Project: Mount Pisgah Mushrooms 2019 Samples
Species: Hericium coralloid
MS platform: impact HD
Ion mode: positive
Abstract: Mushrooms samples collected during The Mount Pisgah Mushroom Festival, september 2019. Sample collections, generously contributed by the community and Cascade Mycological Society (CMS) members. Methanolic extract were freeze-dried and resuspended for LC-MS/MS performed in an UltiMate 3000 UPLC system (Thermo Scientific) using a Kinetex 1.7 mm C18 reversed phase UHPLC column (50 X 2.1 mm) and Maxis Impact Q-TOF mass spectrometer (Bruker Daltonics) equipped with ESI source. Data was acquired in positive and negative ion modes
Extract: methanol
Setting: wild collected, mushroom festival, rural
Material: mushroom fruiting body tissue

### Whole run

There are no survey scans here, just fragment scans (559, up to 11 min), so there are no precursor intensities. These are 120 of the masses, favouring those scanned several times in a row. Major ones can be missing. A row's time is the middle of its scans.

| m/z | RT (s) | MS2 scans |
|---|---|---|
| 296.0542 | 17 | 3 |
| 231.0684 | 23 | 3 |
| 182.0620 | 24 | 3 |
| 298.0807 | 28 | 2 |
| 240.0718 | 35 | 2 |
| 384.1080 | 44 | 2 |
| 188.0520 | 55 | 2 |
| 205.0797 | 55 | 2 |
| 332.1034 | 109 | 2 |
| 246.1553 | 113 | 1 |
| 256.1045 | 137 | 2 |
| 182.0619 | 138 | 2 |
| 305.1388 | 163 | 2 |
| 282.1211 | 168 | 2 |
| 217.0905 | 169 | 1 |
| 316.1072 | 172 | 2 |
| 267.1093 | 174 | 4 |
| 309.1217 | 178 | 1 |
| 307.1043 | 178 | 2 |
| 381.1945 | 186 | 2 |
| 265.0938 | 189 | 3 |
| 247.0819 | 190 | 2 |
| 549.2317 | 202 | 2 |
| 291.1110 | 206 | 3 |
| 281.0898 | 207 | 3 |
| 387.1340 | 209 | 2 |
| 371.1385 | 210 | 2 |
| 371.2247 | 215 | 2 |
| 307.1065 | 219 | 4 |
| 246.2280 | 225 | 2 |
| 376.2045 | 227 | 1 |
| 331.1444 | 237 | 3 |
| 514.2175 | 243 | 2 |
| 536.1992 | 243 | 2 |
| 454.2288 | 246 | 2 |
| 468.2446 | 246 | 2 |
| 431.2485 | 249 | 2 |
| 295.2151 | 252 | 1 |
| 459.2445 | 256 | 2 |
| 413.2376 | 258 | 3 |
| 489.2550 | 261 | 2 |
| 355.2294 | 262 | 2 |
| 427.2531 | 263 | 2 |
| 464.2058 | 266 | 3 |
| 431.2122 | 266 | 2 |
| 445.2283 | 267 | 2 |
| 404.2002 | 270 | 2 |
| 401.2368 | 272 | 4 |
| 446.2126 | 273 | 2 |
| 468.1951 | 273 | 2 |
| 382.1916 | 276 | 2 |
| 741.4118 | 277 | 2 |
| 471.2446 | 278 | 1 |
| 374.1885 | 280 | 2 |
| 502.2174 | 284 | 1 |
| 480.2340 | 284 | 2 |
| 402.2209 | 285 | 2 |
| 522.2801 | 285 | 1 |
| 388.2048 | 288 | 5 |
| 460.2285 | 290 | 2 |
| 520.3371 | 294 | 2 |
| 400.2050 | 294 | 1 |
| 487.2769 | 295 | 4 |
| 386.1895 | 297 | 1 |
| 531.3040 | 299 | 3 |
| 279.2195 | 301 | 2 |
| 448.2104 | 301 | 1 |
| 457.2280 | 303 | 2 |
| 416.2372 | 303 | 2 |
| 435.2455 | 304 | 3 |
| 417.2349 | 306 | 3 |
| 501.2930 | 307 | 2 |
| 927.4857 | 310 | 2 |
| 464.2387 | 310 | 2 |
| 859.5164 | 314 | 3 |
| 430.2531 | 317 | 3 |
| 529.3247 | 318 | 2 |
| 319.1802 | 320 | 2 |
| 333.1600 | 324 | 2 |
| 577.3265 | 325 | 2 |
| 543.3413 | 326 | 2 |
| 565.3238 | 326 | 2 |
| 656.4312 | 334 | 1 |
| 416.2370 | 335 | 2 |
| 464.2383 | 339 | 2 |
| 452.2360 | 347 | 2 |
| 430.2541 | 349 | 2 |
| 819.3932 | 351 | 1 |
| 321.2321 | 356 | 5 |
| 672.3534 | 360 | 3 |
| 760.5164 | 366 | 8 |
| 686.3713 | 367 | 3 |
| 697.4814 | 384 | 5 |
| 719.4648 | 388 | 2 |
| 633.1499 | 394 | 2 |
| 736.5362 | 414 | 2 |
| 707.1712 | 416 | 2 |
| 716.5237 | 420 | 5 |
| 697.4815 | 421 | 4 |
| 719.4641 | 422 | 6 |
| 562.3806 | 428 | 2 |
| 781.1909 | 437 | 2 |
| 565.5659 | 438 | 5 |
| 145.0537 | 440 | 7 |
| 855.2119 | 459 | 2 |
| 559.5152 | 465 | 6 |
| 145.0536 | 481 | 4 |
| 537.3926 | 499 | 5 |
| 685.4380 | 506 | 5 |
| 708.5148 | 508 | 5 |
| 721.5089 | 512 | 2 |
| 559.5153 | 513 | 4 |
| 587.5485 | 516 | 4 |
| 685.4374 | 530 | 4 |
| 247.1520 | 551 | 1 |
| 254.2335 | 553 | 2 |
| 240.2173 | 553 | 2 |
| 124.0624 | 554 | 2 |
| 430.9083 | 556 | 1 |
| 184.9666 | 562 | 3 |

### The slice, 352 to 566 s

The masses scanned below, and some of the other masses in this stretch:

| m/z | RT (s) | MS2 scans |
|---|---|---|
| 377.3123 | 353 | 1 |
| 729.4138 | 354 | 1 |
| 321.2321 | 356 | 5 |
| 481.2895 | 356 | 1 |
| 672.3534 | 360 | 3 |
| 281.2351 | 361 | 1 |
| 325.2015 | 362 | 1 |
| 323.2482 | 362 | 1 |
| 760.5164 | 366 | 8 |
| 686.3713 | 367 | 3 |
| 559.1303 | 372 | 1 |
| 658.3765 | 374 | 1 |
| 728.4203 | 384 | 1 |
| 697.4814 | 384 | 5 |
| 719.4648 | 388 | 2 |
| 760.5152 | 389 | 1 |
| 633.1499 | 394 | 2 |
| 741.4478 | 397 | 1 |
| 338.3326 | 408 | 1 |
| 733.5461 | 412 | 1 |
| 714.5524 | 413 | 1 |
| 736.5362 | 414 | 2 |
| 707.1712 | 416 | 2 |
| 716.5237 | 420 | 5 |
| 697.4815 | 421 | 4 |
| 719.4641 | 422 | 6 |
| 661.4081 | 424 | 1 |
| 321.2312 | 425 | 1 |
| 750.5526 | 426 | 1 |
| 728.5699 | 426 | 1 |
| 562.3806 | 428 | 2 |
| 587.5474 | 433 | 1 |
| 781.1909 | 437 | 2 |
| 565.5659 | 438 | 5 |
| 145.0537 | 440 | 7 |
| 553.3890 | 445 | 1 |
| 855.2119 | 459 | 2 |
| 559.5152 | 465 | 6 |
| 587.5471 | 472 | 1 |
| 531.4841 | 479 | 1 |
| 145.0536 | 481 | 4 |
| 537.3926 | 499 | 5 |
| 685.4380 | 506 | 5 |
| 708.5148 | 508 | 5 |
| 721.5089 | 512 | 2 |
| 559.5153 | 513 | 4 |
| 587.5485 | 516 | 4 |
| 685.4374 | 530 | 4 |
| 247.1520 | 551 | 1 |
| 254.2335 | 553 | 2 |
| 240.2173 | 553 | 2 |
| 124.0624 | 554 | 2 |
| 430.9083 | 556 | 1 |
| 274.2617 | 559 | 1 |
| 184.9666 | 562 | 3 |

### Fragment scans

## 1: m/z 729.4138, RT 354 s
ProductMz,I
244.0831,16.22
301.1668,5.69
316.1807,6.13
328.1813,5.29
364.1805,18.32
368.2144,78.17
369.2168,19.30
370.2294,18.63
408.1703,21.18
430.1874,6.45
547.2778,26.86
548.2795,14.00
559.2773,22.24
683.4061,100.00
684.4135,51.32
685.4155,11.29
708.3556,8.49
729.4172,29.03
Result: Mass differences fit CH2O2 to 683.4061. Candidate ion formulas, none certain: C43H57N2O8+, score 0.24. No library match.

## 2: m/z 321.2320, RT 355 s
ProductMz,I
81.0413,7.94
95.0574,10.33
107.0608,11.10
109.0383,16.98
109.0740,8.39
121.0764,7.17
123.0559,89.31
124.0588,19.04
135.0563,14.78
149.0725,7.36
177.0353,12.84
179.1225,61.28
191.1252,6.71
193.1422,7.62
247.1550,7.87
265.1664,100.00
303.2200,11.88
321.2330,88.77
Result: Mass differences fit H2O to 303.2200. By mass alone: 121.0764 C7H9N2+, 107.0608 C6H7N2+. No formula scored well. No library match.

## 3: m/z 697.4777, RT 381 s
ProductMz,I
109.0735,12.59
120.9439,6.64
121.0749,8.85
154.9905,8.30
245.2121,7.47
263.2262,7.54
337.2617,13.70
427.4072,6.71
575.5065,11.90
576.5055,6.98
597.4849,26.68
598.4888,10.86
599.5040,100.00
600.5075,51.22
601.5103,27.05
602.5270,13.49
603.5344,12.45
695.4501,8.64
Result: Likely formula C39H69O8P ([M+H]+, ion C39H70O8P+). Confidence 0.90. Class: Glycerophospholipids.
Fragment ions: 245.2121 C14H29O3+; 575.5065 C37H67O4+ loss of C2H3O4P; 597.4849 C39H65O4+; 599.5040 C39H67O4+ loss of H3PO4; 602.5270 C39H70O4+•

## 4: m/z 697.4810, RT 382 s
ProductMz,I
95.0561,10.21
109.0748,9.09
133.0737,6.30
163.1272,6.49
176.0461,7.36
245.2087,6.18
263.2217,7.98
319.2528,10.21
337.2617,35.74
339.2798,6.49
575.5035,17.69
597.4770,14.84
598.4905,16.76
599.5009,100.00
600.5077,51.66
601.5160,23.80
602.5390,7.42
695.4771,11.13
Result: Likely formula C39H69O8P ([M+H]+, ion C39H70O8P+).

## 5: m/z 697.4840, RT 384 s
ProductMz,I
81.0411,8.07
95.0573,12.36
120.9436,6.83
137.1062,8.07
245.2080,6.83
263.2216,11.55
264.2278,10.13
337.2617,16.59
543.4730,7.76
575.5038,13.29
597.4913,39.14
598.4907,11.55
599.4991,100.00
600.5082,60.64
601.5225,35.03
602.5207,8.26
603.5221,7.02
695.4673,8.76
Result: Ion formula C39H70O8P+; adduct and structure open.

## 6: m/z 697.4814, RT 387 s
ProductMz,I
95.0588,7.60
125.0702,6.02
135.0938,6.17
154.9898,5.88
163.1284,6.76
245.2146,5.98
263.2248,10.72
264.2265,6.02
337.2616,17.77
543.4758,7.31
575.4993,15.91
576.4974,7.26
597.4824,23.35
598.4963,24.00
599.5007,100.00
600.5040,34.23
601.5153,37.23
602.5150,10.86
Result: Likely formula C39H69O8P ([M+H]+, ion C39H70O8P+).

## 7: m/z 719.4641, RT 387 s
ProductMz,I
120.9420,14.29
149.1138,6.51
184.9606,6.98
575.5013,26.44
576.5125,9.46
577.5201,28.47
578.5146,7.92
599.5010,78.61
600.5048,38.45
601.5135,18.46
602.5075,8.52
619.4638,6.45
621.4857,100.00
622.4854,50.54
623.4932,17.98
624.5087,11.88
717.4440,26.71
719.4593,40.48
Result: Elutes with scan 3, and together they fit one molecule, C39H69O8P, as [M+H]+ there and [M+Na]+ here. So this ion is probably C39H69NaO8P+.
Fragment ions: 184.9606 C4H3NaO5P+; 577.5201 C37H69O4+ loss of C2NaO4P; 599.5010 C37H68NaO4+ loss of C2HO4P; 621.4857 C39H66NaO4+ loss of H3PO4; 624.5087 C39H69NaO4+•; 719.4593 C39H69NaO8P+ (precursor)

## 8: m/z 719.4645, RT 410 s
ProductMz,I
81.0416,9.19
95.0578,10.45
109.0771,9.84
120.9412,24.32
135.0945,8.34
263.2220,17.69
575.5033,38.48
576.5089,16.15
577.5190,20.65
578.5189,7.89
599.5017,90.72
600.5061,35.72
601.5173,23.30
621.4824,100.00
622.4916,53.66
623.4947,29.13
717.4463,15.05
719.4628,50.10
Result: Best ion formula, uncertain: C39H69NaO8P+. Confidence 0.51.
Fragment ions: 263.2220 C14H31O4+; 577.5190 C37H69O4+ loss of C2NaO4P; 599.5017 C37H68NaO4+ loss of C2HO4P; 621.4824 C39H66NaO4+ loss of H3PO4; 622.4916 C39H67NaO4+•; 719.4628 C39H69NaO8P+ (precursor)

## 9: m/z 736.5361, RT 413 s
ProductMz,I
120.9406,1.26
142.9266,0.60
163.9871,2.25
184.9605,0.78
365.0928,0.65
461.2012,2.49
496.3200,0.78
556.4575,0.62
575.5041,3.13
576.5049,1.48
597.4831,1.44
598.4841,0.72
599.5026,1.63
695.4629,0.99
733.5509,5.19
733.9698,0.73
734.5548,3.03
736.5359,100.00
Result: Best ion formula, uncertain: C40H75NNaO9+. This ion alone may not settle the call.

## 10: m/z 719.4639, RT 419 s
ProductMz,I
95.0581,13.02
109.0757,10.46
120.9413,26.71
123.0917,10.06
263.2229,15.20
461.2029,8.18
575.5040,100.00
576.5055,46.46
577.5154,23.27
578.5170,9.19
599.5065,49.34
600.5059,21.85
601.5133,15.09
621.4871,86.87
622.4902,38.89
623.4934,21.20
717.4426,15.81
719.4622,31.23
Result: Likely formula C39H69O8P ([M+Na]+, ion C39H69NaO8P+). Confidence 0.84. Class: Glycerophospholipids. A better scan would help confirm this.
Fragment ions: 263.2229 C14H31O4+; 621.4871 C39H66NaO4+ loss of H3PO4; 719.4622 C39H69NaO8P+ (precursor)

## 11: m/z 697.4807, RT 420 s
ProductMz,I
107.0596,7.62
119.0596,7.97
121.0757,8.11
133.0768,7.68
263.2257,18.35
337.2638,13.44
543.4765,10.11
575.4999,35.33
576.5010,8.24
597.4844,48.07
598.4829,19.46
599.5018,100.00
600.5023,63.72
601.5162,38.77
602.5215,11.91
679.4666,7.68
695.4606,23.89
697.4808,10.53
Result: Appears at about the same time as scan 10, and together they fit one molecule, C39H69O8P, as [M+Na]+ there and [M+H]+ here. The ion is then C39H70O8P+.

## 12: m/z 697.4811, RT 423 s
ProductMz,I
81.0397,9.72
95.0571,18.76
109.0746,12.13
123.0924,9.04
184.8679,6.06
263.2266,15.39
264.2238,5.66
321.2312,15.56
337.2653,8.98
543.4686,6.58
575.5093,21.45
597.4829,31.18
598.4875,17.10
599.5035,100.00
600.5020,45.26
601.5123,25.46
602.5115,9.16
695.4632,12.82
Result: Appears at about the same time as scan 10, and the two masses fit one molecule, C39H69O8P, as [M+Na]+ there and [M+H]+ here. That would make the ion C39H70O8P+.

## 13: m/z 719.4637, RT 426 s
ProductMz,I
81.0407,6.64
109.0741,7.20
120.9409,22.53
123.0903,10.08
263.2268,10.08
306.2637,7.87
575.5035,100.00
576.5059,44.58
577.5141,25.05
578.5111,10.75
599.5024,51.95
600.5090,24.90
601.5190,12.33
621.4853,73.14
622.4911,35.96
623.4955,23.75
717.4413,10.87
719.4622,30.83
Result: Likely formula C39H69O8P ([M+Na]+, ion C39H69NaO8P+). Confidence 0.84. Class: Glycerophospholipids. A better scan would help confirm this.
Fragment ions: 599.5024 C37H68NaO4+ loss of C2HO4P; 621.4853 C39H66NaO4+ loss of H3PO4; 719.4622 C39H69NaO8P+ (precursor)

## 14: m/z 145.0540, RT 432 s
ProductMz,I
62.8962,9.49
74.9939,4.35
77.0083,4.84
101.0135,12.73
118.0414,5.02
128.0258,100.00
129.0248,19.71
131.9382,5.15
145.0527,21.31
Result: Best ion formula, uncertain: C6H10ClN2+. A better scan would help confirm this. Confidence 0.65.
Fragment ions: 118.0414 C5H9ClN+ loss of HCN; 128.0258 C6H7ClN+ loss of NH3; 145.0527 C6H10ClN2+ (precursor)

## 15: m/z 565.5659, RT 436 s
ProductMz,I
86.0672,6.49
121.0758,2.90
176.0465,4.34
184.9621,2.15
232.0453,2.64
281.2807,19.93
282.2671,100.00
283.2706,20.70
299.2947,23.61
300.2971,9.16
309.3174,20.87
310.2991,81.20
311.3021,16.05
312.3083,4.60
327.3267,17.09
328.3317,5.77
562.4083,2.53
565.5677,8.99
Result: Candidate ion formulas, none certain: C36H73N2O2+, score 0.11. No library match.

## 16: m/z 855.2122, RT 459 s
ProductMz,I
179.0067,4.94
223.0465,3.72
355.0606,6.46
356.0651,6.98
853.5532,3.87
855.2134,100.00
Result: Best ion formula, uncertain: C42H40NaO18+. Confidence 0.88.
Fragment ions: 356.0651 C20H13NaO5+•; 855.2134 C42H40NaO18+ (precursor)

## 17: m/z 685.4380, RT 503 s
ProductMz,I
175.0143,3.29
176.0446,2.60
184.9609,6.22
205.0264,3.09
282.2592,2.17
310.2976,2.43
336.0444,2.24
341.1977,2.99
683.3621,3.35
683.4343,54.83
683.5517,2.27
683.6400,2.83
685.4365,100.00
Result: Best ion formula, uncertain: C42H63NaO4P+. This ion alone may not settle the call.

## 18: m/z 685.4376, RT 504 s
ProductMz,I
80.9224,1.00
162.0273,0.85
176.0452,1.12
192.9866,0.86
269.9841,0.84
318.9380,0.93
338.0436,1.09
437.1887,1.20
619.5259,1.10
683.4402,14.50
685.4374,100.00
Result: Best ion formula, uncertain: C42H63NaO4P+. This ion alone may not settle the call.

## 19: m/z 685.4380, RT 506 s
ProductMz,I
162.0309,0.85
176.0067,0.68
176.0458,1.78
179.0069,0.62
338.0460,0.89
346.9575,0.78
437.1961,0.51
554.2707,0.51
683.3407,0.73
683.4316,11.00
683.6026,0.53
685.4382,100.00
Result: Best ion formula, uncertain: C42H63NaO4P+. This ion alone may not settle the call.

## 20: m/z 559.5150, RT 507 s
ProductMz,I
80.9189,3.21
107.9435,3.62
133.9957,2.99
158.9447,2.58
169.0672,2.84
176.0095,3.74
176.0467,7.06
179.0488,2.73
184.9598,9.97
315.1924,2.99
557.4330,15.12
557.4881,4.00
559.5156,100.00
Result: Likely inorganic or metal-containing ion. A better scan would help confirm this. Confidence 0.76.

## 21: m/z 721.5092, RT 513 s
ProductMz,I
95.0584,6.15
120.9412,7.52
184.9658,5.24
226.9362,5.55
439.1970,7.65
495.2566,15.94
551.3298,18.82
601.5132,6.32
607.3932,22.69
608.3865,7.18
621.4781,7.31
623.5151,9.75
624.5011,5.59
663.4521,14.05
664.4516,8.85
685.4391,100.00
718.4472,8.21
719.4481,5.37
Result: Best ion formula, uncertain: C44H70N2O4P+. This ion alone may not settle the call. Some main peaks are unassigned, so the spectrum may be mixed.

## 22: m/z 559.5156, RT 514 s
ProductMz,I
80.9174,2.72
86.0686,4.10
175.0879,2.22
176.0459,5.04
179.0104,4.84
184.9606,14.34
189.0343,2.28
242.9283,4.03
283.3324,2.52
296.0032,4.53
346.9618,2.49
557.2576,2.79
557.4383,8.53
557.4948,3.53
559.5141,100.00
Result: Likely inorganic or metal-containing ion. A better scan would help confirm this. Confidence 0.78.

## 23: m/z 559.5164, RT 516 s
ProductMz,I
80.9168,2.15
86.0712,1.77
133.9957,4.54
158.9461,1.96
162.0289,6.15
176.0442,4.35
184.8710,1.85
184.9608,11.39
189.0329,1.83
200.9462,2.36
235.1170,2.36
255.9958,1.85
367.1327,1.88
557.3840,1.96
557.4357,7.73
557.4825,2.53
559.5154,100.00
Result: Likely inorganic or metal-containing ion. A better scan would help confirm this. Confidence 0.78.

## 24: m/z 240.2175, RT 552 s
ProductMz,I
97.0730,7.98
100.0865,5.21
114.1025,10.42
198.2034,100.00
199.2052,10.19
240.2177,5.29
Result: By mass alone: 114.1025 C5H12N3+, 100.0865 C4H10N3+. No formula scored well. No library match.

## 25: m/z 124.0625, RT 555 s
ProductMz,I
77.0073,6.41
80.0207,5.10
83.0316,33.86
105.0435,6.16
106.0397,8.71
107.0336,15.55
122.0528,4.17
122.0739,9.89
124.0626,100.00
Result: No formula scored well. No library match.

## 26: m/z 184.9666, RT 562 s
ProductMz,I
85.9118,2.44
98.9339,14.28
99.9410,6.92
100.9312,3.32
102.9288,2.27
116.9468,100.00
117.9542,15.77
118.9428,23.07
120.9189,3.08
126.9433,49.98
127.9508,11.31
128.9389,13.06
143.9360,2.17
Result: Likely inorganic or metal-containing ion. Confidence 0.80.

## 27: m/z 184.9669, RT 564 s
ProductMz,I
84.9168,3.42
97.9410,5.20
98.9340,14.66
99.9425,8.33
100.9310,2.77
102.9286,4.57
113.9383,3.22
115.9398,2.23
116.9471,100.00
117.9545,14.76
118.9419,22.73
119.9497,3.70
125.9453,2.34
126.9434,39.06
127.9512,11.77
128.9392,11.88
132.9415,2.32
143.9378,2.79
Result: Likely inorganic or metal-containing ion. Confidence 0.80.

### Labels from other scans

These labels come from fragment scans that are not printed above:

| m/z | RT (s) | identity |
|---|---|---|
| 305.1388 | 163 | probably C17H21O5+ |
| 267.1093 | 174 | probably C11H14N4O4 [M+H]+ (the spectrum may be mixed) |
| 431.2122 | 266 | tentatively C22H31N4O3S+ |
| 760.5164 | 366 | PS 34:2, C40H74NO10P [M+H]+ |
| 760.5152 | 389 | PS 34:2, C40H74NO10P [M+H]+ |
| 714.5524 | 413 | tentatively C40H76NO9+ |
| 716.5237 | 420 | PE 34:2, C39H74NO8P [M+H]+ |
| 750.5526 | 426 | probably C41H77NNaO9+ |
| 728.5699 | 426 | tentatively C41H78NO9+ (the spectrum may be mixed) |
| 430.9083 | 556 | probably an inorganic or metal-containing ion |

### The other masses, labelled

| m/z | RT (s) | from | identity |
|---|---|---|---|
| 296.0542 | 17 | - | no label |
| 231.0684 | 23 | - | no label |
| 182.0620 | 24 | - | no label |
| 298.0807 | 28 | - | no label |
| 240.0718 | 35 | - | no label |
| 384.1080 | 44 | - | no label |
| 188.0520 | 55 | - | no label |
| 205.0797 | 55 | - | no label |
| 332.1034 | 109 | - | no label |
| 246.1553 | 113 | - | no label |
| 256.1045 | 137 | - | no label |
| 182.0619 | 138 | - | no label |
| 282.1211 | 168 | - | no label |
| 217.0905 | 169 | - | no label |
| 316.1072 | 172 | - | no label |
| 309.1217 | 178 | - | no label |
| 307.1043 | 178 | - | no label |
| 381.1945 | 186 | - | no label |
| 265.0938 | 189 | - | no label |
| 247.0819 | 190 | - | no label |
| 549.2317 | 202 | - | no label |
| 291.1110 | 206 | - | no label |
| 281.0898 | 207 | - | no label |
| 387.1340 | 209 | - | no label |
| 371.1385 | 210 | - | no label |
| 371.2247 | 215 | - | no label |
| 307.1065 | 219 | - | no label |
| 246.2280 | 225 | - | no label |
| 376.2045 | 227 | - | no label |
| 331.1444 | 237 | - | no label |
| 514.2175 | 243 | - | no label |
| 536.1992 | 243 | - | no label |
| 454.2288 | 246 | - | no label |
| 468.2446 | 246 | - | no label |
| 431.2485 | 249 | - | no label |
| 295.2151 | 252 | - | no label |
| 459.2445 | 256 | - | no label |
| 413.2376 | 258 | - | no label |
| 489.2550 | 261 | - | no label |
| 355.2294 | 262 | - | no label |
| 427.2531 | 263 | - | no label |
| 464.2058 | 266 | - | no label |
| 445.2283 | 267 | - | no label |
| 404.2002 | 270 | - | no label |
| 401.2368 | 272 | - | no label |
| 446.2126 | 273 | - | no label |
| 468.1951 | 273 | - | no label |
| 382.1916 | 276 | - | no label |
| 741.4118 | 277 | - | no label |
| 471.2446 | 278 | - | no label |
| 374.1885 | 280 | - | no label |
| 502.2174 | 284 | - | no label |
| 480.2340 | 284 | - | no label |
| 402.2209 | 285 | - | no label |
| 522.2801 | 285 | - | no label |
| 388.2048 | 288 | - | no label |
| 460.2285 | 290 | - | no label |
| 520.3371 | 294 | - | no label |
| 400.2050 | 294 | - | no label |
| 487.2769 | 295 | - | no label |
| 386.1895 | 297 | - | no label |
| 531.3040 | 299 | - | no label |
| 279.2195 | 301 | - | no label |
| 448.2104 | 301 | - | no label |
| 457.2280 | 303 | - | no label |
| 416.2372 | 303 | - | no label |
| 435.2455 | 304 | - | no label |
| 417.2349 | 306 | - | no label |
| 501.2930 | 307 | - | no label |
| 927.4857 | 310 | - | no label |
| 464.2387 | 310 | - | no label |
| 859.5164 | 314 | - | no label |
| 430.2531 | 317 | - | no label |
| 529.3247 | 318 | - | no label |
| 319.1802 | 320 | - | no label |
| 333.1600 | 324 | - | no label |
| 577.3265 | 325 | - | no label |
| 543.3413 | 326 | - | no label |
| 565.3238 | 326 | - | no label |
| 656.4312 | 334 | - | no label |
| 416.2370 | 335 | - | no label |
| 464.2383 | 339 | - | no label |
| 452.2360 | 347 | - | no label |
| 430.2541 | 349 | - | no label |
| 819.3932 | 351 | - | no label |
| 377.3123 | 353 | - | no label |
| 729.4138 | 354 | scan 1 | no label |
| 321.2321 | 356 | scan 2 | no label |
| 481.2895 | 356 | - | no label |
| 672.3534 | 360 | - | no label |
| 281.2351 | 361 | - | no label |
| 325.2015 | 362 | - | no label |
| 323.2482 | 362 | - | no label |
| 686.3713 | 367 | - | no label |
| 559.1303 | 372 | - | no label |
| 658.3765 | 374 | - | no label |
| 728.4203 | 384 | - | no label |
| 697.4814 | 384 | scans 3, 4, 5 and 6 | probably C39H69O8P [M+H]+ |
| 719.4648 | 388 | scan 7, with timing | probably [M+Na]+ of the molecule that gives 697.4814 (C39H69O8P) |
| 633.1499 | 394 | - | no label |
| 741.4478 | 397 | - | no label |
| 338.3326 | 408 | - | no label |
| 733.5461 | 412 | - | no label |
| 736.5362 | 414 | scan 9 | tentatively C40H75NNaO9+ |
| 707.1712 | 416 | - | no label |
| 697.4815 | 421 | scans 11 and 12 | probably C39H69O8P [M+H]+ |
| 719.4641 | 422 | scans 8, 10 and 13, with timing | probably [M+Na]+ of the molecule that gives 697.4815 (C39H69O8P) |
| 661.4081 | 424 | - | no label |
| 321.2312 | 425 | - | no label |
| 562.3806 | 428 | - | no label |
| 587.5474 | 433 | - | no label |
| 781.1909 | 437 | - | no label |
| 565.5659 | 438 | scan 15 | no label |
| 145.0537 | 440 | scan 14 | tentatively C6H10ClN2+ |
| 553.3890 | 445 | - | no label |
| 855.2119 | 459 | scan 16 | tentatively C42H40NaO18+ |
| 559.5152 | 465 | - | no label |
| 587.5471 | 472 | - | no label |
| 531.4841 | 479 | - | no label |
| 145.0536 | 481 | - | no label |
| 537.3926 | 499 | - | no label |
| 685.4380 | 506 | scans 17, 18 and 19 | tentatively C42H63NaO4P+ |
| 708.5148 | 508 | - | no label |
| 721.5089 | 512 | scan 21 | tentatively C44H70N2O4P+ (the spectrum may be mixed) |
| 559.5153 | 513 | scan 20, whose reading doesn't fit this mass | no label |
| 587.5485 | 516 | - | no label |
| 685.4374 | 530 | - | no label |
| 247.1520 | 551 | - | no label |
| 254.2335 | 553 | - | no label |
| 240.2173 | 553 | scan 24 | no label |
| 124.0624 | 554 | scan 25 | no label |
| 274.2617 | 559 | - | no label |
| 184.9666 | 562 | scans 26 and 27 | probably an inorganic or metal-containing ion |

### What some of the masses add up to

- At 384 s, 2 masses probably come from one molecule, C39H69O8P: 697.4814 [M+H]+ and 719.4648 [M+Na]+.
- At 421 s, 2 masses probably come from one molecule, C39H69O8P: 697.4815 [M+H]+ and 719.4641 [M+Na]+.